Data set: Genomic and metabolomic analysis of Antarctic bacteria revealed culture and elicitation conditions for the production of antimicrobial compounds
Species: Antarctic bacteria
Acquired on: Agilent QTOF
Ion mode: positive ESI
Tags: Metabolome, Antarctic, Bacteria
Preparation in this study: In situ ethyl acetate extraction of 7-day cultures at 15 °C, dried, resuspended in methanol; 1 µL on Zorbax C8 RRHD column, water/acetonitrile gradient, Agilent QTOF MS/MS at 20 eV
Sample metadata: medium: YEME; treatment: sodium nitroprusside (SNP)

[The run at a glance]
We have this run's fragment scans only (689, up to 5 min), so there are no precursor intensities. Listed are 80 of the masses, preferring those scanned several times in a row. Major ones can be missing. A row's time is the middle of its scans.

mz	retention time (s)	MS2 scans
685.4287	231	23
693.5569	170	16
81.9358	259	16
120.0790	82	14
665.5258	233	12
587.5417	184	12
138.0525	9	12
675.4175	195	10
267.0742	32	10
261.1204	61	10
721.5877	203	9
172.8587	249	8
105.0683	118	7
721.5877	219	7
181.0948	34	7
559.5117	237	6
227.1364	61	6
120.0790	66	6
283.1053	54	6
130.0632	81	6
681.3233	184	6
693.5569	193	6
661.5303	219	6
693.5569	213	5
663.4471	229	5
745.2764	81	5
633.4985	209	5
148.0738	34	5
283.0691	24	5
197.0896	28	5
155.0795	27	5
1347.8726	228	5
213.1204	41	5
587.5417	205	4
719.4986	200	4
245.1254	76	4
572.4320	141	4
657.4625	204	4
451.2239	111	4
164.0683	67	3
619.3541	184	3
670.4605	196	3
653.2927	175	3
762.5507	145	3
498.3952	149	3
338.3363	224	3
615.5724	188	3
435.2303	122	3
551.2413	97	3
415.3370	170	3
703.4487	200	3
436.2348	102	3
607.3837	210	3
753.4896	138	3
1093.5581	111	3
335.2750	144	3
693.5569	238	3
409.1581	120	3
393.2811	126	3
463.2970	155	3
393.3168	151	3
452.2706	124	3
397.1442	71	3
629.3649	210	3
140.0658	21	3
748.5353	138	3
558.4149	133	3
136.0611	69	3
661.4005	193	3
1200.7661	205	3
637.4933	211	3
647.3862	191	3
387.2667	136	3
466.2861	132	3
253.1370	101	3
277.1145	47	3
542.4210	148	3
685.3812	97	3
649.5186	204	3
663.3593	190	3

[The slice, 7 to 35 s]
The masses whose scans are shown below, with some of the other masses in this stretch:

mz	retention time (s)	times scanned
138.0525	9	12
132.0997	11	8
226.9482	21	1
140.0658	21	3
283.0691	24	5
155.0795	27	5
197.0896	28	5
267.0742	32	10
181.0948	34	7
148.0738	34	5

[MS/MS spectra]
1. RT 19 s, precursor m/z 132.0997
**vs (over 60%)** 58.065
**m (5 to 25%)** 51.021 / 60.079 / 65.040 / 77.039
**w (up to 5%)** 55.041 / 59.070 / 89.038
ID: Ion C6H14NO2+, likely [M+H]+ of C6H13NO2; structure open. Confidence 0.73.
Annotated peaks:
  58.065: C3H8N+ (C3H6O2 lost)
  60.079: C3H10N+ (C3H4O2 lost)
  65.040: C5H5+
Chance of each structure:
  Alanine betaine, CC(C(=O)[O-])[N+](C)(C)C as [M+H]+: 0.29
  (2-methoxy-2-oxoethyl)-trimethylazanium, COC(=O)C[N+](C)(C)C as [M]+: 0.07
  Beta-alanine betaine, C[N+](C)(C)CCC(=O)[O-] as [M+H]+: 0.04
  (3-hydroxy-2-oxopropyl)-trimethylazanium, C[N+](C)(C)CC(=O)CO as [M]+: 0.04
  not listed: 0.56

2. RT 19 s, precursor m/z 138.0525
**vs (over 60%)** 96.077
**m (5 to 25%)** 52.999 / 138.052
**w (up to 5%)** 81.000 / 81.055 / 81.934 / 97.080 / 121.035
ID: Best ion formula, uncertain: C7H8NO2+. Much of the strong signal is not assigned to this ion.

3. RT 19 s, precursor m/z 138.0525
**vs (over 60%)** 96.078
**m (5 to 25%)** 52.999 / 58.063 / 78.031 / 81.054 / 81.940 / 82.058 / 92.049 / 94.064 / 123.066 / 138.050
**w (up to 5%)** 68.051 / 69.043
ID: Best ion formula, uncertain: C5H9NNaO2+. A better scan would help confirm this. Much of the strong signal is not assigned to this ion.

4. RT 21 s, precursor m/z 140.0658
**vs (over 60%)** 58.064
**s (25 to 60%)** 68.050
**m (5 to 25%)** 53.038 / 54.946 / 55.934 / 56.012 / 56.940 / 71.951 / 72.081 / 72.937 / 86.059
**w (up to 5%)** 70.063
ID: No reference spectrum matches. No confident formula. Low-mass fragments fit 86.059 C4H8NO+, 58.064 C3H8N+.

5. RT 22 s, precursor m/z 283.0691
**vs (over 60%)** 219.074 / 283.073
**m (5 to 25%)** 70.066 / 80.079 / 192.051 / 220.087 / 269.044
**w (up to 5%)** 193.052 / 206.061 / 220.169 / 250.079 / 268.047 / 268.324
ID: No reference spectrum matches. Formula candidates: C15H11N2O4+ 0.27. Low-mass fragments fit 70.066 C4H8N+.

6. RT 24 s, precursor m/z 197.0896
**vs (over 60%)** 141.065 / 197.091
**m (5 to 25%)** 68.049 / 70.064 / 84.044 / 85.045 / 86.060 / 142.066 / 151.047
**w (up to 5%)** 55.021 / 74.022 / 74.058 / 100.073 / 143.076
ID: Ion C9H13N2O3+, likely [M+H]+ of C9H12N2O3; structure open. Confidence 0.83.
Annotated peaks:
  68.049: C4H6N+
  70.064: C4H8N+
  74.022: C2H4NO2+
  84.044: C4H6NO+
  86.060: C4H8NO+
  141.065: C6H9N2O2+ (C3H4O lost)
  197.091: precursor

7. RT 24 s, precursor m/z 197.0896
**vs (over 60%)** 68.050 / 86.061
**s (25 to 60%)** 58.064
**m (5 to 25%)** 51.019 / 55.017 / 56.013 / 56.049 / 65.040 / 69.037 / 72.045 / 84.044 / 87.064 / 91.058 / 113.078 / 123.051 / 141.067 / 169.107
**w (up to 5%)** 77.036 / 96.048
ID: Ion C9H13N2O3+, likely [M+H]+ of C9H12N2O3; structure open. A better scan would help confirm this. Confidence 0.80.
Annotated peaks:
  55.017: C3H3O+
  56.013: C2H2NO+
  56.049: C3H6N+
  58.064: C3H8N+
  68.050: C4H6N+
  72.045: C3H6NO+
  84.044: C4H6NO+
  86.061: C4H8NO+
  141.067: C6H9N2O2+ (C3H4O lost)

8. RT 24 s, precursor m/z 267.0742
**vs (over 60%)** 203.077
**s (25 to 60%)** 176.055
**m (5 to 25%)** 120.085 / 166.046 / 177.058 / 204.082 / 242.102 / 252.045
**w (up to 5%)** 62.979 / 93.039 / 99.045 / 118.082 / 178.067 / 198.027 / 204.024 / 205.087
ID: Best ion formula, uncertain: C10H16N2NaO3S+. A better scan would help confirm this. Confidence 0.67.
Annotated peaks:
  120.085: C5H14NS+
  166.046: C6H9NNaO3+
  203.077: C9H12N2NaO2+ (CH4OS lost)
Chance of each structure for C10H16N2O3S [M+Na]+:
  Cyclo(L-Pro-OMet), C[S+]([O-])CCC1NC(=O)C2CCCN2C1=O: 0.26
  not listed: 0.74

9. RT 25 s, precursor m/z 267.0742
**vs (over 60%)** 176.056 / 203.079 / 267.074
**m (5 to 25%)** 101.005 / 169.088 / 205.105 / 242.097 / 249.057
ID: Best ion formula, uncertain: C10H16N2NaO3S+. A better scan would help confirm this. Confidence 0.66.
Annotated peaks:
  101.005: C4H5OS+
  203.079: C9H12N2NaO2+ (CH4OS lost)
  267.074: precursor
Chance of each structure for C10H16N2O3S [M+Na]+:
  Cyclo(L-Pro-OMet), C[S+]([O-])CCC1NC(=O)C2CCCN2C1=O: 0.26
  not listed: 0.74

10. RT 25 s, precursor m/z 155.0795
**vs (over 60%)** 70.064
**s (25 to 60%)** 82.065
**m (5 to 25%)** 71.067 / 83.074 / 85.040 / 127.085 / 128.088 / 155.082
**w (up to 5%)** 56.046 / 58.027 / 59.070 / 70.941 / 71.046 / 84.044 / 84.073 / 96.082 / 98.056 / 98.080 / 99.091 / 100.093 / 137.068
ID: [M+H]+ of C7H10N2O2; probably Cyclo-prolylglycine, O=C1NCC(=O)N2CCCC12 or a near isomer. Confidence 0.86. Likely class: Carboxylic acids and derivatives.
Annotated peaks:
  58.027: C2H4NO+ (C5H7NO lost)
  70.064: C4H8N+ (C3H3NO2 lost)
  82.065: C5H8N+ (C2H3NO2 lost)
  85.040: C3H5N2O+ (C4H6O lost)
  127.085: C6H11N2O+ (CO lost)
  155.082: precursor

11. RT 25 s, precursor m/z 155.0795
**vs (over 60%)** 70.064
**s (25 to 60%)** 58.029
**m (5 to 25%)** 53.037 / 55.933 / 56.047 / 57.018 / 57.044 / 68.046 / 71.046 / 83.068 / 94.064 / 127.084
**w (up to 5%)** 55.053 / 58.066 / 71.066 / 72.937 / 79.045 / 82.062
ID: [M+H]+ of C7H10N2O2; a weak lead is Cyclo-prolylglycine, O=C1NCC(=O)N2CCCC12 or something close to it. Confidence 0.66. Likely class: Carboxylic acids and derivatives.
Annotated peaks:
  53.037: C4H5+
  55.053: C4H7+
  57.044: C2H5N2+ (C5H6O2 lost)
  58.029: C2H4NO+ (C5H7NO lost)
  70.064: C4H8N+ (C3H3NO2 lost)
  94.064: C6H8N+ (CH3NO2 lost)

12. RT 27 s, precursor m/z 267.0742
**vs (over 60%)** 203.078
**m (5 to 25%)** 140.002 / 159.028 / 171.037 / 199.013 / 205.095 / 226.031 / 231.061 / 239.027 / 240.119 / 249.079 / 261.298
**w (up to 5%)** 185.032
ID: Best ion formula, uncertain: C10H16N2NaO3S+. A better scan would help confirm this. Confidence 0.67.
Annotated peaks:
  199.013: C5H8N2NaO3S+ (C5H8 lost)
  203.078: C9H12N2NaO2+ (CH4OS lost)
  205.095: C9H14N2NaO2+ (CH2OS lost)
Chance of each structure for C10H16N2O3S [M+Na]+:
  Cyclo(L-Pro-OMet), C[S+]([O-])CCC1NC(=O)C2CCCN2C1=O: 0.26
  not listed: 0.74

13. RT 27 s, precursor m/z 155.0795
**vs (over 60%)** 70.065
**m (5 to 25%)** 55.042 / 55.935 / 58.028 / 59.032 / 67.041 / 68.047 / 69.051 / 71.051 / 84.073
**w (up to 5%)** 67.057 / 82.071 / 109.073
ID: Ion C7H11N2O2+, likely [M+H]+ of C7H10N2O2; structure open. Confidence 0.88. Likely class: Carboxylic acids and derivatives. A better scan would help confirm this.
Annotated peaks:
  58.028: C2H4NO+ (C5H7NO lost)
  70.065: C4H8N+ (C3H3NO2 lost)
Chance of each structure for C7H10N2O2 [M+H]+:
  Cyclo-prolylglycine, O=C1NCC(=O)N2CCCC12: 0.31
  3-prop-2-enylpiperazine-2,5-dione, C=CCC1NC(=O)CNC1=O: 0.12
  3-propan-2-ylidenepiperazine-2,5-dione, CC(C)=C1NC(=O)CNC1=O: 0.05
  6,7,8,8a-tetrahydro-4H-pyrrolo[1,2-a]pyrazine-1,3-dione, O=C1CN2CCCC2C(=O)N1: 0.03
  not listed: 0.49

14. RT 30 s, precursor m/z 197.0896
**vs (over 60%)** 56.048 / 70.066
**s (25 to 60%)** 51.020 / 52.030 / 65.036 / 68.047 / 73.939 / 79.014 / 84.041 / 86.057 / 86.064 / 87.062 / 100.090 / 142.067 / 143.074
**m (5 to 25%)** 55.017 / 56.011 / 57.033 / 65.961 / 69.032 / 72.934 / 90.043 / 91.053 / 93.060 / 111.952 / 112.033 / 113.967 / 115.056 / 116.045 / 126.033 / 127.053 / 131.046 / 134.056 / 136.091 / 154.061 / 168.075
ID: Composition C9H13N2O3+; not identified further. A better scan would help confirm this.

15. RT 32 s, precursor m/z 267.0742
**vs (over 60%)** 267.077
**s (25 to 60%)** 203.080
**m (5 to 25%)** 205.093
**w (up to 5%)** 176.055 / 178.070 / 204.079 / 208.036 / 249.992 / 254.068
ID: Best ion formula, uncertain: C10H16N2NaO3S+. A better scan would help confirm this. Confidence 0.66.
Annotated peaks:
  205.093: C9H14N2NaO2+ (CH2OS lost)
  267.077: precursor
Chance of each structure for C10H16N2O3S [M+Na]+:
  Cyclo(L-Pro-OMet), C[S+]([O-])CCC1NC(=O)C2CCCN2C1=O: 0.26
  not listed: 0.74

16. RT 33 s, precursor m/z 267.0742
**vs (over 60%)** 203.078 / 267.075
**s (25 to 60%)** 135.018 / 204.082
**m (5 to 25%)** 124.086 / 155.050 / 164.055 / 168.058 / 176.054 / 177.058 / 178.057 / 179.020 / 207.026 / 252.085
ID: Best ion formula, uncertain: C10H16N2NaO3S+. A better scan would help confirm this. Confidence 0.67.
Annotated peaks:
  176.054: C10H10NS+
  177.058: C7H13O3S+ (C3H3N2Na lost)
  203.078: C9H12N2NaO2+ (CH4OS lost)
  267.075: precursor
Chance of each structure for C10H16N2O3S [M+Na]+:
  Cyclo(L-Pro-OMet), C[S+]([O-])CCC1NC(=O)C2CCCN2C1=O: 0.26
  not listed: 0.74

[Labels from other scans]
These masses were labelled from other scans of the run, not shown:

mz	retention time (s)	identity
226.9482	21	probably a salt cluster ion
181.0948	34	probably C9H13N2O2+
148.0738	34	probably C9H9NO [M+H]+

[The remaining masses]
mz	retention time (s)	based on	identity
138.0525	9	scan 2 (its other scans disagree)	tentatively C7H8NO2+ (the spectrum may be mixed)
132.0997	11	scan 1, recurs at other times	probably C6H13NO2 [M+H]+ (perhaps background, or a peak's tail)
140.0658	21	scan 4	no label
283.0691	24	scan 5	no label
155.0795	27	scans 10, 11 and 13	likely Cyclo-prolylglycine or an isomer, C7H10N2O2 [M+H]+
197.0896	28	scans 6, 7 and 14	probably C9H12N2O3 [M+H]+
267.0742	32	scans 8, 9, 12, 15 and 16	tentatively C10H16N2NaO3S+